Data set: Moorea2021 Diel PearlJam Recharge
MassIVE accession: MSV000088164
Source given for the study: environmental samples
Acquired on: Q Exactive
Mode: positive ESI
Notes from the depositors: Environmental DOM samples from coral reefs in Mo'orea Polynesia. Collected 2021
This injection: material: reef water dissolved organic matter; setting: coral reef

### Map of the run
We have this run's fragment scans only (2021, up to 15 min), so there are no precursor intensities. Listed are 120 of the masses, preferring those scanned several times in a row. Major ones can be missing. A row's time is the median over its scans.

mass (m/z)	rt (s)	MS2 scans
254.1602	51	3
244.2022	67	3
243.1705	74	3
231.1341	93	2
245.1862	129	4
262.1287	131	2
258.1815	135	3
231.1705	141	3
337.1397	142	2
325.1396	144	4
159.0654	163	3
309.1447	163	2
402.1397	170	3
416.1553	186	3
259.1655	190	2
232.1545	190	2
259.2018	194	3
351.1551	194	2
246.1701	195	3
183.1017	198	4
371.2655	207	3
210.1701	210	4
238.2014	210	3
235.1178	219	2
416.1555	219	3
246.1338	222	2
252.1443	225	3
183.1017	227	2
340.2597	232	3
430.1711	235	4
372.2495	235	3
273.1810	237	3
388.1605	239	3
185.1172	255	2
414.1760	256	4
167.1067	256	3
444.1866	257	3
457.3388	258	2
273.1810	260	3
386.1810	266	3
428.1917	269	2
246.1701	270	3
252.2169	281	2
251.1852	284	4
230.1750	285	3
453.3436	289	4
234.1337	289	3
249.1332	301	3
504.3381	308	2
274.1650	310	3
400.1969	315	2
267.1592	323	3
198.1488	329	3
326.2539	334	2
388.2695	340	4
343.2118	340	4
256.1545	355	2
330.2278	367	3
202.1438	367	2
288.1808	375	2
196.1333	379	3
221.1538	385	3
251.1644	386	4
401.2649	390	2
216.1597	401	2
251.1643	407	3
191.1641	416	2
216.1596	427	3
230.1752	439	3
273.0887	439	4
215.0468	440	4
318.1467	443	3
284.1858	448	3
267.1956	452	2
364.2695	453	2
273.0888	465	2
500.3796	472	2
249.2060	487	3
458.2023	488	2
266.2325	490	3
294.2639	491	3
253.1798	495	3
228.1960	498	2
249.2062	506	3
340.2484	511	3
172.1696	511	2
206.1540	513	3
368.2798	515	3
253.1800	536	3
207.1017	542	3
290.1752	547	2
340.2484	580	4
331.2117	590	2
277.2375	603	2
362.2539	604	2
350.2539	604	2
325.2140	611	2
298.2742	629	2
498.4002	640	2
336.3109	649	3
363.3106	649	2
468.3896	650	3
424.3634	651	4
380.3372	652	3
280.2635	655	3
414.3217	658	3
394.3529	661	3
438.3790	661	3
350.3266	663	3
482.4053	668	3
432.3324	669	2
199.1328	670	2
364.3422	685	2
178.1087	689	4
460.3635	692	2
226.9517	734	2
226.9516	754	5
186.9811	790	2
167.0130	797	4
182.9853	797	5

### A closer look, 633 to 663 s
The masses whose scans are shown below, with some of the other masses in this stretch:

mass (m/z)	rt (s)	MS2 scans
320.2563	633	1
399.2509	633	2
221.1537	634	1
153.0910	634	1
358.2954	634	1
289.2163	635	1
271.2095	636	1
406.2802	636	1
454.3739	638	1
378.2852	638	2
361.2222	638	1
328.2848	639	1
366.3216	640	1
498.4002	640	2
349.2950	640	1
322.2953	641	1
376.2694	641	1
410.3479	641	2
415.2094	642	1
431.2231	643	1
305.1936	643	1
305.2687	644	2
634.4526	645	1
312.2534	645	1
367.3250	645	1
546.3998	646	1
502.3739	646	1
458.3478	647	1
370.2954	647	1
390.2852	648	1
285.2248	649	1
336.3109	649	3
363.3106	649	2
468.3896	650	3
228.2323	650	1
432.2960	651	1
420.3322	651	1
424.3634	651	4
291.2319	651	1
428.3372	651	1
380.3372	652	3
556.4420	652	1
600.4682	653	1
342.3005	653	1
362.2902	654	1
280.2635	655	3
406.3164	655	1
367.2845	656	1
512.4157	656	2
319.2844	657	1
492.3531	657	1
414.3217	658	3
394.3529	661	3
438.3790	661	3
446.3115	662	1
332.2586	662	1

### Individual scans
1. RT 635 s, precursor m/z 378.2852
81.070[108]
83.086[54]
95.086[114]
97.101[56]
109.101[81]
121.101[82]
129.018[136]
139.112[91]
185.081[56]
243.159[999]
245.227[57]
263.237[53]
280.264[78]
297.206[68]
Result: Ion formula C19H40NO6+; adduct and structure open. A better scan would help confirm this. Some main peaks are unassigned, so the spectrum may be mixed.

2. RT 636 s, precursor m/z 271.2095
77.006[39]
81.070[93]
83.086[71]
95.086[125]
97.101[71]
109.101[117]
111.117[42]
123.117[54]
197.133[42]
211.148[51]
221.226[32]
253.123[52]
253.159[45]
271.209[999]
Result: Ion C16H31OS+, likely [M+H]+ of C16H30OS; structure open.
Peak formulas, by exact mass: 77.006 C2H5OS+ loss of C14H26; 81.070 C6H9+ loss of C10H22OS; 83.086 C6H11+ loss of C10H20OS; 95.086 C7H11+ loss of C9H20OS; 97.101 C7H13+ loss of C9H18OS; 109.101 C8H13+ loss of C8H18OS; 111.117 C8H15+ loss of C8H16OS; 123.117 C9H15+ loss of C7H16OS; 221.226 C16H29+ loss of H2OS; 271.209 precursor

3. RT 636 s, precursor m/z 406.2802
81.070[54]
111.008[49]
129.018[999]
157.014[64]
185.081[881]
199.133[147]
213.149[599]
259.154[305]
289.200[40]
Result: Tentatively CCCCCCOC(=O)C(O)(CC(=O)OCCCC)CC(=O)OCCCC or a related isomer (C20H36O7, [M+NH4]+). Likely class: Carboxylic acids and derivatives.
Peak formulas, by exact mass: 81.070 C6H9+; 111.008 C5H3O3+; 129.018 C5H5O4+; 157.014 C6H5O5+; 185.081 C9H13O4+; 199.133 C11H19O3+; 213.149 C12H21O3+ loss of C8H19NO4; 259.154 C13H23O5+ loss of C7H17NO2; 289.200 C15H29O5+ loss of C5H11NO2
Possible structures for C20H36O7 [M+NH4]+ (probability): CCCCCCOC(=O)C(O)(CC(=O)OCCCC)CC(=O)OCCCC (18%); CCCCCCOC(=O)CC(O)(CC(=O)OCCCC)C(=O)OCCCC (in silico) (4%); not listed (78%)

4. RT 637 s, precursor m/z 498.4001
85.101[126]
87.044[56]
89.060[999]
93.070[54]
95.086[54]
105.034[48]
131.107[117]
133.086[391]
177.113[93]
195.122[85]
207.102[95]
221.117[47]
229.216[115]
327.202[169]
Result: Tentatively CCCCCCCCCCCOCCOCCOCCOCCOCCOCCOCCO or a related isomer (C25H52O8, [M+NH4]+). Likely class: Organooxygen compounds.
Peak formulas, by exact mass: 85.101 C6H13+; 87.044 C4H7O2+; 89.060 C4H9O2+; 93.070 C7H9+; 95.086 C7H11+; 105.034 C7H5O+; 131.107 C7H15O2+; 133.086 C6H13O3+; 177.113 C8H17O4+; 195.122 C8H19O5+; 207.102 C12H15O3+; 221.117 C13H17O3+; 229.216 C14H29O2+; 327.202 C14H31O8+ loss of C11H25N

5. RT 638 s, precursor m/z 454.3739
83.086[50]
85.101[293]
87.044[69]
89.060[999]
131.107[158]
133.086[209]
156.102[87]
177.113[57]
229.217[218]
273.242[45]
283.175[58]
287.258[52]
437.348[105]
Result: Tentatively CCCCCCCCCCCOCCOCCOCCOCCOCCOCCO or a related isomer (C23H48O7, [M+NH4]+). Likely class: Organooxygen compounds.
Peak formulas, by exact mass: 83.086 C6H11+; 85.101 C6H13+; 87.044 C4H7O2+; 89.060 C4H9O2+; 131.107 C7H15O2+; 133.086 C6H13O3+; 156.102 C8H14NO2+; 177.113 C8H17O4+; 229.217 C14H29O2+; 283.175 C12H27O7+ loss of C11H25N; 437.348 C23H49O7+ loss of NH3

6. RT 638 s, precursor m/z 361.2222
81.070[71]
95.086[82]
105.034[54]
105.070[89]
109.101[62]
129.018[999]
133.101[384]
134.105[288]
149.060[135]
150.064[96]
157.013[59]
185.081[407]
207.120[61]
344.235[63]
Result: Likely Tributyl citrate, CCCCOC(=O)CC(O)(CC(=O)OCCCC)C(=O)OCCCC (C18H32O7, [M+H]+).
Peak formulas, by exact mass: 81.070 C6H9+; 95.086 C7H11+; 105.034 C7H5O+; 105.070 C8H9+; 109.101 C8H13+; 129.018 C5H5O4+; 133.101 C10H13+; 149.060 C9H9O2+; 157.013 C6H5O5+; 185.081 C9H13O4+ loss of C9H20O3
Possible structures for C18H32O7 [M+H]+ (probability): Tributyl citrate, CCCCOC(=O)CC(O)(CC(=O)OCCCC)C(=O)OCCCC (76%); tris(2-methylpropyl) 2-hydroxypropane-1,2,3-tricarboxylate, CC(C)COC(=O)CC(O)(CC(=O)OCC(C)C)C(=O)OCC(C)C (6%); CCCCOC(=O)CC(O)(CC(=O)OCC(C)C)C(=O)OCCCC (4%); not listed (14%)

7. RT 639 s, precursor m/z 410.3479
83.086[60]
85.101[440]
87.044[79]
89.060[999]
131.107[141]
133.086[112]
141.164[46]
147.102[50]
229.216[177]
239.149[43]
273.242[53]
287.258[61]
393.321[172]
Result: Tentatively 2-[2-[2-[2-(2-undecoxyethoxy)ethoxy]ethoxy]ethoxy]ethanol, CCCCCCCCCCCOCCOCCOCCOCCOCCO or a related isomer (C21H44O6, [M+NH4]+). Likely class: Organooxygen compounds.
Peak formulas, by exact mass: 83.086 C6H11+; 85.101 C6H13+; 87.044 C4H7O2+; 131.107 C7H15O2+; 141.164 C10H21+; 147.102 C7H15O3+; 239.149 C10H23O6+ loss of C11H25N; 393.321 C21H45O6+ loss of NH3

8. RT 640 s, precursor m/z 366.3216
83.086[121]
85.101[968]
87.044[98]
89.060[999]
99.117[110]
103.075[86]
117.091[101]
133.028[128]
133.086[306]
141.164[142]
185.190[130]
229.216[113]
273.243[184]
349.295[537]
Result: Ion C19H44NO5+, likely [M+NH4]+ of C19H40O5; structure open. Likely class: Organooxygen compounds.
Peak formulas, by exact mass: 83.086 C6H11+; 85.101 C6H13+; 87.044 C4H7O2+; 99.117 C7H15+; 103.075 C5H11O2+; 117.091 C6H13O2+; 141.164 C10H21+; 185.190 C12H25O+; 273.243 C16H33O3+; 349.295 C19H41O5+ loss of NH3

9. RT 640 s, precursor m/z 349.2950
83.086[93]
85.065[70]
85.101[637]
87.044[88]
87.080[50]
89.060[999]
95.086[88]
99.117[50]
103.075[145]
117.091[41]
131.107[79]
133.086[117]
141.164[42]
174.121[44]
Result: Appears at about the same time as scan 8, and together they fit one molecule, C19H40O5, as [M+NH4]+ there and [M+H]+ here. So this ion is probably C19H41O5+.
Peak formulas, by exact mass: 83.086 C6H11+; 85.065 C5H9O+; 85.101 C6H13+; 87.044 C4H7O2+; 87.080 C5H11O+; 95.086 C7H11+; 99.117 C7H15+; 103.075 C5H11O2+; 117.091 C6H13O2+; 131.107 C7H15O2+; 141.164 C10H21+
Possible structures for C19H40O5 [M+H]+ (probability): CCCCCCCCCCOCCOCCOCCOCC(C)O (in silico) (8%); CCCCCCCCCCOCC(C)OCCOCCOCCO (in silico) (3%); CCCCCCCCCCOCCOCCOCCOCCCO (in silico) (3%); not listed (86%)

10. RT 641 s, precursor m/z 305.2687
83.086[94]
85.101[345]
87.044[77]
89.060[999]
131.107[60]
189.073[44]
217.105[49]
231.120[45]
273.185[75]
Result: Ion C17H37O4+, likely [M+H]+ of C17H36O4; structure open. Likely class: Organooxygen compounds.
Peak formulas, by exact mass: 83.086 C6H11+; 85.101 C6H13+; 87.044 C4H7O2+; 131.107 C7H15O2+ loss of C10H22O2
Possible structures for C17H36O4 [M+H]+ (probability): CCCCCCCCCCOCCOCCOCC(C)O (in silico) (17%); CCCCCCCCCCOCCOCCOCCCO (in silico) (3%); not listed (80%)

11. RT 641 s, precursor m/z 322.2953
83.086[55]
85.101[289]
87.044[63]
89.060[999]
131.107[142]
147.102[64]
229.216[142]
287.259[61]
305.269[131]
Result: Appears at about the same time as scan 10, and the two masses fit one molecule, C17H36O4, as [M+H]+ there and [M+NH4]+ here. So this ion is probably C17H40NO4+.
Peak formulas, by exact mass: 83.086 C6H11+; 85.101 C6H13+; 87.044 C4H7O2+; 131.107 C7H15O2+; 147.102 C7H15O3+; 229.216 C14H29O2+; 287.259 C17H35O3+ loss of H2O + NH3; 305.269 C17H37O4+ loss of NH3
Possible structures for C17H36O4 [M+NH4]+ (probability): CCCCCCCCCCOCCOCCOCC(C)O (in silico) (16%); not listed (84%)

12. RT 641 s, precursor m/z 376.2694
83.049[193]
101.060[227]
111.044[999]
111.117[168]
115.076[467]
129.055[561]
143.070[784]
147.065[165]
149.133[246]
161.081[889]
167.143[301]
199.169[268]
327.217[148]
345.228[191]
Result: Ion C19H38NO6+, likely [M+NH4]+ of C19H34O6; structure open. Likely class: Fatty Acyls.
Peak formulas, by exact mass: 83.049 C5H7O+; 101.060 C5H9O2+; 111.044 C6H7O2+; 111.117 C8H15+; 115.076 C6H11O2+; 129.055 C6H9O3+; 143.070 C7H11O3+; 147.065 C6H11O4+; 149.133 C11H17+; 161.081 C7H13O4+; 167.143 C11H19O+; 199.169 C12H23O2+ loss of C7H15NO4; 327.217 C18H31O5+; 345.228 C18H33O6+ loss of CH5N

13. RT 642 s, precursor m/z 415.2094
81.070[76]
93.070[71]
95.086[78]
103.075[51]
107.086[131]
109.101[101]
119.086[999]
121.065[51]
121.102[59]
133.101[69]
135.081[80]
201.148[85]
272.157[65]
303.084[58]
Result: Ion C22H32NaO6+, likely [M+Na]+ of C22H32O6; structure open. A better scan would help confirm this.
Peak formulas, by exact mass: 81.070 C6H9+; 93.070 C7H9+; 95.086 C7H11+; 103.075 C5H11O2+; 107.086 C8H11+; 109.101 C8H13+; 119.086 C9H11+; 121.065 C8H9O+; 121.102 C9H13+; 133.101 C10H13+; 135.081 C9H11O+; 201.148 C11H21O3+; 303.084 C14H16NaO6+ loss of C8H16

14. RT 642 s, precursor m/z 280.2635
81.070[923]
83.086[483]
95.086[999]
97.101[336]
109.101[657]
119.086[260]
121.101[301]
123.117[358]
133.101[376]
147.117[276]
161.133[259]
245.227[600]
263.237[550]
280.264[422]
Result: Ion formula C18H34NO+; adduct and structure open. Likely class: Fatty Acyls.
Peak formulas, by exact mass: 81.070 C6H9+ loss of C12H25NO; 83.086 C6H11+ loss of C12H23NO; 95.086 C7H11+ loss of C11H23NO; 97.101 C7H13+ loss of C11H21NO; 109.101 C8H13+ loss of C10H21NO; 119.086 C9H11+; 121.101 C9H13+ loss of C9H21NO; 123.117 C9H15+ loss of C9H19NO; 133.101 C10H13+; 147.117 C11H15+; 245.227 C18H29+ loss of H2O + NH3; 263.237 C18H31O+ loss of NH3; 280.264 precursor

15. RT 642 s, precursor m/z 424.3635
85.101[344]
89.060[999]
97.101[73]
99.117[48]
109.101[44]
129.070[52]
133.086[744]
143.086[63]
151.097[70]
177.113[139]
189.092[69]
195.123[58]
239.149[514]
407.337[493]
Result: Likely Laureth-5, CCCCCCCCCCCCOCCOCCOCCOCCOCCO or a close isomer (C22H46O6, [M+NH4]+). Likely class: Organooxygen compounds.
Peak formulas, by exact mass: 85.101 C6H13+; 97.101 C7H13+; 99.117 C7H15+; 109.101 C8H13+; 129.070 C10H9+; 143.086 C11H11+; 151.097 C6H15O4+; 195.123 C8H19O5+; 239.149 C10H23O6+ loss of C12H27N; 407.337 C22H47O6+ loss of NH3

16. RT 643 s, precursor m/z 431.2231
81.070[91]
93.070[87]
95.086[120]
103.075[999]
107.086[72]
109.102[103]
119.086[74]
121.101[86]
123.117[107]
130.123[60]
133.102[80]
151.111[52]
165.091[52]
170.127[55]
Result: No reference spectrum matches. Formula: undetermined. Small ions: 133.102 C10H13+, 130.123 C7H16NO+, 123.117 C9H15+, 121.101 C9H13+, 119.086 C9H11+, 109.102 C8H13+, 107.086 C8H11+, 103.075 C5H11O2+, 95.086 C7H11+, 93.070 C7H9+, 81.070 C6H9+.

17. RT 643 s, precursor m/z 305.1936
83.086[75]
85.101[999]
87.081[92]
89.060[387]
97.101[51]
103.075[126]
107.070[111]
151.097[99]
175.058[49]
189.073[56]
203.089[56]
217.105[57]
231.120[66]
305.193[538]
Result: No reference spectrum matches. Formula: undetermined. Small ions: 151.097 C6H15O4+, 107.070 C4H11O3+, 103.075 C5H11O2+, 97.101 C7H13+, 89.060 C4H9O2+, 87.081 C5H11O+, 85.101 C6H13+, 83.086 C6H11+. Possible markers: 89.060 (polyethylene glycol unit).

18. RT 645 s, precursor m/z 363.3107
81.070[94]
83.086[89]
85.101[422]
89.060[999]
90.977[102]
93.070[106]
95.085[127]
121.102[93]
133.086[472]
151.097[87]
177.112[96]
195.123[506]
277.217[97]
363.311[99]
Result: Tentatively 3,6,9,12-Tetraoxatetracosan-1-ol, CCCCCCCCCCCCOCCOCCOCCOCCO or a related isomer (C20H42O5, [M+H]+). Likely class: Organooxygen compounds.
Peak formulas, by exact mass: 81.070 C6H9+; 83.086 C6H11+; 85.101 C6H13+; 93.070 C7H9+; 95.085 C7H11+; 121.102 C9H13+; 151.097 C6H15O4+; 195.123 C8H19O5+ loss of C12H24; 363.311 precursor
Possible structures for C20H42O5 [M+H]+ (probability): 3,6,9,12-Tetraoxatetracosan-1-ol, CCCCCCCCCCCCOCCOCCOCCOCCO (30%); 2-[2-[2-[2-(3-methylundecoxy)ethoxy]ethoxy]ethoxy]ethanol, CCCCCCCCC(C)CCOCCOCCOCCOCCO (3%); not listed (67%)

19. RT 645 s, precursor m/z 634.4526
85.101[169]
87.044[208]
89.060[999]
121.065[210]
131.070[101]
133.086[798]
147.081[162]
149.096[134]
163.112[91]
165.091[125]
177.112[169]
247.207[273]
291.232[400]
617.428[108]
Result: C33H60O10, [M+NH4]+: Nonoxynol-9 or an isomer (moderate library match). CCCCCCCCCc1ccc(OCCOCCOCCOCCOCCOCCOCCOCCOCCO)cc1. Compound class: Benzenoids / Phenol ethers.
Peak formulas, by exact mass: 85.101 C6H13+; 87.044 C4H7O2+; 89.060 C4H9O2+; 121.065 C8H9O+; 131.070 C6H11O3+; 133.086 C6H13O3+; 147.081 C10H11O+; 149.096 C10H13O+; 163.112 C11H15O+; 165.091 C10H13O2+; 177.112 C8H17O4+; 291.232 C19H31O2+; 617.428 C33H61O10+ loss of NH3

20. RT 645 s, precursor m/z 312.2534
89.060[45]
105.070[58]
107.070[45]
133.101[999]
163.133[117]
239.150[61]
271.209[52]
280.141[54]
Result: Ion C18H34NO3+, likely [M+NH4]+ of C18H30O3; structure open.
Peak formulas, by exact mass: 105.070 C8H9+; 107.070 C4H11O3+; 133.101 C10H13+; 163.133 C8H19O3+ loss of C10H15N

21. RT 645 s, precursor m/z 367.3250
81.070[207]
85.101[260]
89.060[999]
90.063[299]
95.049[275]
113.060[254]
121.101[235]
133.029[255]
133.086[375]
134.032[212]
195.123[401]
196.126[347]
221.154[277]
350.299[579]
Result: Ion C19H44NO5+, likely [M+NH4]+ of C19H40O5; structure open. The selected precursor is its M+1 isotope peak.

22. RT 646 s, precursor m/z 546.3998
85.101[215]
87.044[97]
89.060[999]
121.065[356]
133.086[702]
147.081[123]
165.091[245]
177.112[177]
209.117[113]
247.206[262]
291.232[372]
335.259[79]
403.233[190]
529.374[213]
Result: Tentatively CCCCCCCCCc1ccc(OCCOCCOCCOCCOCCOCCOCCO)cc1 or a related isomer (C29H52O8, [M+NH4]+). Likely class: Benzene and substituted derivatives.
Peak formulas, by exact mass: 85.101 C6H13+; 87.044 C4H7O2+; 121.065 C8H9O+; 147.081 C10H11O+; 165.091 C10H13O2+; 209.117 C12H17O3+; 247.206 C17H27O+; 291.232 C19H31O2+; 403.233 C20H35O8+ loss of C9H21N; 529.374 C29H53O8+ loss of NH3
Possible structures for C29H52O8 [M+NH4]+ (probability): CCCCCCCCCc1ccc(OCCOCCOCCOCCOCCOCCOCCO)cc1 (22%); CCCCCCC(C)(C)c1ccc(OCCOCCOCCOCCOCCOCCOCCO)cc1 (18%); not listed (60%)

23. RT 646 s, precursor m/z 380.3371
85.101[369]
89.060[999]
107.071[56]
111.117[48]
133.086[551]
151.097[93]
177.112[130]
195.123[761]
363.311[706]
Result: Appears at about the same time as scan 18, and the two masses fit one molecule, C20H42O5, as [M+H]+ there and [M+NH4]+ here. Likely 3,6,9,12-Tetraoxatetracosan-1-ol, CCCCCCCCCCCCOCCOCCOCCOCCO or a close isomer (C20H42O5, [M+NH4]+). Likely class: Organooxygen compounds.
Peak formulas, by exact mass: 85.101 C6H13+; 107.071 C4H11O3+; 111.117 C8H15+; 151.097 C6H15O4+; 195.123 C8H19O5+ loss of C12H27N; 363.311 C20H43O5+ loss of NH3

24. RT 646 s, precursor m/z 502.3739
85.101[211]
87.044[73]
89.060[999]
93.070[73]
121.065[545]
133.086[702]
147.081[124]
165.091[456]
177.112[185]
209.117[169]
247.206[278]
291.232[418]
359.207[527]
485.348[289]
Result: Ion C27H52NO7+, likely [M+NH4]+ of C27H48O7; structure open. Likely class: Benzene and substituted derivatives.
Peak formulas, by exact mass: 85.101 C6H13+; 87.044 C4H7O2+; 93.070 C7H9+; 121.065 C8H9O+; 147.081 C10H11O+; 165.091 C10H13O2+; 209.117 C12H17O3+; 247.206 C17H27O+; 359.207 C18H31O7+ loss of C9H21N; 485.348 C27H49O7+ loss of NH3
Possible structures for C27H48O7 [M+NH4]+ (probability): CCCCCCC(C)(C)c1ccc(OCCOCCOCCOCCOCCOCCO)cc1 (21%); CCCCCCCCCc1ccc(OCCOCCOCCOCCOCCOCCO)cc1 (14%); not listed (65%)

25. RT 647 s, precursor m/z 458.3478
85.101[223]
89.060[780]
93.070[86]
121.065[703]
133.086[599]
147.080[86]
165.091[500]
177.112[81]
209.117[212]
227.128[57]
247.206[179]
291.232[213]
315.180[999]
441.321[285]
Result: Ion C25H48NO6+, likely [M+NH4]+ of C25H44O6; structure open. Likely class: Benzene and substituted derivatives.
Peak formulas, by exact mass: 85.101 C6H13+; 93.070 C7H9+; 121.065 C8H9O+; 147.080 C10H11O+; 165.091 C10H13O2+; 209.117 C12H17O3+; 227.128 C12H19O4+; 247.206 C17H27O+; 315.180 C16H27O6+ loss of C9H21N; 441.321 C25H45O6+ loss of NH3
Possible structures for C25H44O6 [M+NH4]+ (probability): CCCCCCC(C)(C)c1ccc(OCCOCCOCCOCCOCCO)cc1 (28%); CCCCCCCCCc1ccc(OCCOCCOCCOCCOCCO)cc1 (14%); not listed (58%)

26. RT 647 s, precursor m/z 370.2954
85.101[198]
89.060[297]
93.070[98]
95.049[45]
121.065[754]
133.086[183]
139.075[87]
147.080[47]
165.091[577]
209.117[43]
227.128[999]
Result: Ion C21H40NO4+, likely [M+NH4]+ of C21H36O4; structure open. Likely class: Phenol ethers.
Peak formulas, by exact mass: 85.101 C6H13+; 93.070 C7H9+; 95.049 C6H7O+; 121.065 C8H9O+; 139.075 C8H11O2+; 147.080 C10H11O+; 165.091 C10H13O2+; 227.128 C12H19O4+ loss of C9H21N
Possible structures for C21H36O4 [M+NH4]+ (probability): CCCCCCC(C)(C)c1ccc(OCCOCCOCCO)cc1 (29%); not listed (71%)

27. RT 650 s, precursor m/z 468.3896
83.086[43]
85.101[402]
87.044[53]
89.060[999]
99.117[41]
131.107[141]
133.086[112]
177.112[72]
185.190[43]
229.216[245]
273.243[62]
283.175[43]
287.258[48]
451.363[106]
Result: Ion C24H54NO7+, likely [M+NH4]+ of C24H50O7; structure open. Likely class: Organooxygen compounds.
Peak formulas, by exact mass: 83.086 C6H11+; 85.101 C6H13+; 87.044 C4H7O2+; 99.117 C7H15+; 131.107 C7H15O2+; 185.190 C12H25O+; 229.216 C14H29O2+; 283.175 C12H27O7+ loss of C12H27N; 451.363 C24H51O7+ loss of NH3

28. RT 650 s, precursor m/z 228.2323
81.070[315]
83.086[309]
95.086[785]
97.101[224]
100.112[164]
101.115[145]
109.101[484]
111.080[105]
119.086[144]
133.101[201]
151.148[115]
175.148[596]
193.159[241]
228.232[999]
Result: Ion C14H30NO+, likely [M+H]+ of C14H29NO; structure open.
Peak formulas, by exact mass: 81.070 C6H9+; 83.086 C6H11+ loss of C8H19NO; 95.086 C7H11+; 97.101 C7H13+ loss of C7H17NO; 100.112 C6H14N+ loss of C8H16O; 109.101 C8H13+; 111.080 C7H11O+; 151.148 C11H19+; 228.232 precursor
Possible structures for C14H29NO [M+H]+ (probability): 2-aminotetradec-3-en-1-ol, CCCCCCCCCCC=CC(N)CO (27%); not listed (73%)

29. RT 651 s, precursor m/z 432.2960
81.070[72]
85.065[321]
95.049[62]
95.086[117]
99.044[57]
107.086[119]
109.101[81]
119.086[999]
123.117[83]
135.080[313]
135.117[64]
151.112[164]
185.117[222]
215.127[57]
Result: Best ion formula, uncertain: C22H42NO7+.
Peak formulas, by exact mass: 81.070 C6H9+; 85.065 C5H9O+; 95.049 C6H7O+; 95.086 C7H11+; 99.044 C5H7O2+; 107.086 C8H11+; 109.101 C8H13+; 119.086 C9H11+; 123.117 C9H15+; 135.080 C9H11O+; 135.117 C10H15+; 151.112 C10H15O+; 185.117 C10H17O3+

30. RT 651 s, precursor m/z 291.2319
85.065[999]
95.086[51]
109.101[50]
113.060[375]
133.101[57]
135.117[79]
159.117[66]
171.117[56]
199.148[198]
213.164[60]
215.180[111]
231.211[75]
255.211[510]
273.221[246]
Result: Ion formula C19H31O2+; adduct and structure open.
Peak formulas, by exact mass: 85.065 C5H9O+; 95.086 C7H11+ loss of C12H20O2; 109.101 C8H13+ loss of C11H18O2; 113.060 C6H9O2+ loss of C13H22; 133.101 C10H13+ loss of C9H18O2; 135.117 C10H15+ loss of C9H16O2; 159.117 C12H15+ loss of C7H16O2; 213.164 C16H21+; 215.180 C16H23+ loss of C3H8O2; 231.211 C17H27+ loss of C2H4O2; 255.211 C19H27+ loss of 2 H2O; 273.221 C19H29O+ loss of H2O

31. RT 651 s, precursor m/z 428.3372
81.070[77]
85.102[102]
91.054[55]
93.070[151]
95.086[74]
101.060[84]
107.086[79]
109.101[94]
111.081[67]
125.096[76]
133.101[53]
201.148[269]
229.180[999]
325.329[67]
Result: Best ion formula, uncertain: C24H46NO5+.
Peak formulas, by exact mass: 81.070 C6H9+; 85.102 C6H13+; 91.054 C7H7+; 93.070 C7H9+; 95.086 C7H11+; 101.060 C5H9O2+; 107.086 C8H11+; 109.101 C8H13+; 111.081 C7H11O+; 125.096 C8H13O+; 133.101 C10H13+; 201.148 C11H21O3+; 229.180 C13H25O3+ loss of C11H21NO2

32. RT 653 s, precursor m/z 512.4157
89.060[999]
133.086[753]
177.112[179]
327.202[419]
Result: Ion C26H58NO8+, likely [M+NH4]+ of C26H54O8; structure open. Likely class: Organooxygen compounds.
Peak formulas, by exact mass: 89.060 C4H9O2+; 133.086 C6H13O3+; 177.112 C8H17O4+; 327.202 C14H31O8+ loss of C12H27N

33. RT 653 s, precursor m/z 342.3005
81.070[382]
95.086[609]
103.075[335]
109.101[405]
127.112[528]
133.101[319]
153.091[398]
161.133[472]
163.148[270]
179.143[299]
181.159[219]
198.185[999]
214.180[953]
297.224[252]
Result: Ion formula C20H40NO3+; adduct and structure open.
Peak formulas, by exact mass: 81.070 C6H9+; 95.086 C7H11+; 103.075 C5H11O2+; 109.101 C8H13+; 127.112 C8H15O+; 133.101 C10H13+; 153.091 C9H13O2+; 161.133 C12H17+; 163.148 C12H19+; 179.143 C12H19O+; 181.159 C12H21O+ loss of C8H19NO2; 198.185 C12H24NO+ loss of C8H16O2; 214.180 C12H24NO2+ loss of C8H16O

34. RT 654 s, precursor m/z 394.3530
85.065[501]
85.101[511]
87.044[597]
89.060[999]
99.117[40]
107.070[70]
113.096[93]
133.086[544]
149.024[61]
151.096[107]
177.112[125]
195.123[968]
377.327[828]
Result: Ion C21H48NO5+, likely [M+NH4]+ of C21H44O5; structure open. Likely class: Organooxygen compounds.
Peak formulas, by exact mass: 85.065 C5H9O+; 85.101 C6H13+; 87.044 C4H7O2+; 99.117 C7H15+; 107.070 C4H11O3+; 113.096 C7H13O+; 151.096 C6H15O4+; 195.123 C8H19O5+ loss of C13H29N; 377.327 C21H45O5+ loss of NH3
Possible structures for C21H44O5 [M+NH4]+ (probability): 2-[2-[2-(2-tridecoxyethoxy)ethoxy]ethoxy]ethanol, CCCCCCCCCCCCCOCCOCCOCCOCCO (39%); 2-[2-[2-[2-(11-methyldodecoxy)ethoxy]ethoxy]ethoxy]ethanol, CC(C)CCCCCCCCCCOCCOCCOCCOCCO (11%); CCCCCCCCCC(C)CCOCCOCCOCCOCCO (in silico) (3%); not listed (47%)

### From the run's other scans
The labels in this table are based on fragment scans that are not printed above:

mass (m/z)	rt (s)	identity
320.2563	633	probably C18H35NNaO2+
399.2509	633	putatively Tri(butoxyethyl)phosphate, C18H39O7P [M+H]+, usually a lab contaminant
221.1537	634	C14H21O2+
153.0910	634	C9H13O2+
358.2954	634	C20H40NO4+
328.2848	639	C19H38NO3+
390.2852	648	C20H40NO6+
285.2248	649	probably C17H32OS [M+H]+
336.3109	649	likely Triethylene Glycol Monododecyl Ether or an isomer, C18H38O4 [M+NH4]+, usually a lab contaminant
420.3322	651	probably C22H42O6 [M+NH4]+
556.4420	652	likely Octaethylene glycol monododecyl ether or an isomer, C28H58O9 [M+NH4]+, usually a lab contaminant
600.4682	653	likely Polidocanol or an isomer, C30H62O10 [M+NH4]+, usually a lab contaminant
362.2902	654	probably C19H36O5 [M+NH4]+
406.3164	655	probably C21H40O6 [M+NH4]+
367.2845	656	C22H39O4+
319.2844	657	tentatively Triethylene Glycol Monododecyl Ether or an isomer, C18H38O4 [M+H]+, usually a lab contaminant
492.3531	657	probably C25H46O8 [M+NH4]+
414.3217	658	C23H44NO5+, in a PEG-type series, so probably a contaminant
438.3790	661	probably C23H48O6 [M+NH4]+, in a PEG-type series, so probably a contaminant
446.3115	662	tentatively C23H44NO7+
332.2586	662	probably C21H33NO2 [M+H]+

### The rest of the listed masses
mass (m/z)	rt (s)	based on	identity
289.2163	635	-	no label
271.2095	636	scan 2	probably C16H30OS [M+H]+
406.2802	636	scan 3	tentatively CCCCCCOC(=O)C(O)(CC(=O)OCCCC)CC(=O)OCCCC or an isomer, C20H36O7 [M+NH4]+, usually a lab contaminant
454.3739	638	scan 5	tentatively CCCCCCCCCCCOCCOCCOCCOCCOCCOCCO or an isomer, C23H48O7 [M+NH4]+, usually a lab contaminant
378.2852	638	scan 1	probably C19H40NO6+ (the spectrum may be mixed)
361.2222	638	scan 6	likely Tributyl citrate, C18H32O7 [M+H]+, usually a lab contaminant
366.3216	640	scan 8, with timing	probably [M+NH4]+ of the molecule that gives 349.2950 (C19H40O5)
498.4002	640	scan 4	tentatively CCCCCCCCCCCOCCOCCOCCOCCOCCOCCOCCO or an isomer, C25H52O8 [M+NH4]+, usually a lab contaminant
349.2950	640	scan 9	probably C19H40O5 [M+H]+
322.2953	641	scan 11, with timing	probably [M+NH4]+ of the molecule that gives 305.2687 (C17H36O4)
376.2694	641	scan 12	probably C19H34O6 [M+NH4]+
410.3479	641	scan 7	tentatively 2-[2-[2-[2-(2-undecoxyethoxy)ethoxy]ethoxy]ethoxy]ethanol or an isomer, C21H44O6 [M+NH4]+, usually a lab contaminant
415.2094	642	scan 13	probably C22H32O6 [M+Na]+
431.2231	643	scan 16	no label
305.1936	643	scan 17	no label
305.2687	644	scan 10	probably C17H36O4 [M+H]+
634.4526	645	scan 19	tentatively Nonoxynol-9 or an isomer, C33H60O10 [M+NH4]+, usually a lab contaminant
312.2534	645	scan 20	probably C18H30O3 [M+NH4]+
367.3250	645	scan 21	perhaps an isotope peak of C19H44NO5+
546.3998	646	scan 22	tentatively CCCCCCCCCc1ccc(OCCOCCOCCOCCOCCOCCOCCO)cc1 or an isomer, C29H52O8 [M+NH4]+, usually a lab contaminant
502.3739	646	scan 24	probably C27H48O7 [M+NH4]+, in a PEG-type series, so probably a contaminant
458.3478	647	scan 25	probably C25H44O6 [M+NH4]+, in a PEG-type series, so probably a contaminant
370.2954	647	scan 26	probably C21H36O4 [M+NH4]+, in a PEG-type series, so probably a contaminant
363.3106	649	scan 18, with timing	probably [M+H]+ of the molecule that gives 380.3372 (likely 3,6,9,12-Tetraoxatetracosan-1-ol or an isomer), usually a lab contaminant
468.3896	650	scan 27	probably C24H50O7 [M+NH4]+, in a PEG-type series, so probably a contaminant
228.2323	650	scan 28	probably C14H29NO [M+H]+
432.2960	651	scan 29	tentatively C22H42NO7+
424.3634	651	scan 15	likely Laureth-5 or an isomer, C22H46O6 [M+NH4]+, usually a lab contaminant
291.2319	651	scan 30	C19H31O2+
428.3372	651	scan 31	tentatively C24H46NO5+
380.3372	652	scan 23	likely 3,6,9,12-Tetraoxatetracosan-1-ol or an isomer, C20H42O5 [M+NH4]+, usually a lab contaminant
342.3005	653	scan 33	C20H40NO3+
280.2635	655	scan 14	C18H34NO+
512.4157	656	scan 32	probably C26H54O8 [M+NH4]+, in a PEG-type series, so probably a contaminant
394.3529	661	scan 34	probably C21H44O5 [M+NH4]+, in a PEG-type series, so probably a contaminant

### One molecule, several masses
- At 640 s, 2 masses probably come from one molecule, C19H40O5: 349.2950 [M+H]+ and 366.3216 [M+NH4]+.
- At 644 s, 2 masses probably come from one molecule, C17H36O4: 305.2687 [M+H]+ and 322.2953 [M+NH4]+.
- At 652 s, 2 masses probably come from one molecule, likely 3,6,9,12-Tetraoxatetracosan-1-ol or an isomer (C20H42O5), usually a lab contaminant: 380.3372 [M+NH4]+ and 363.3106 [M+H]+.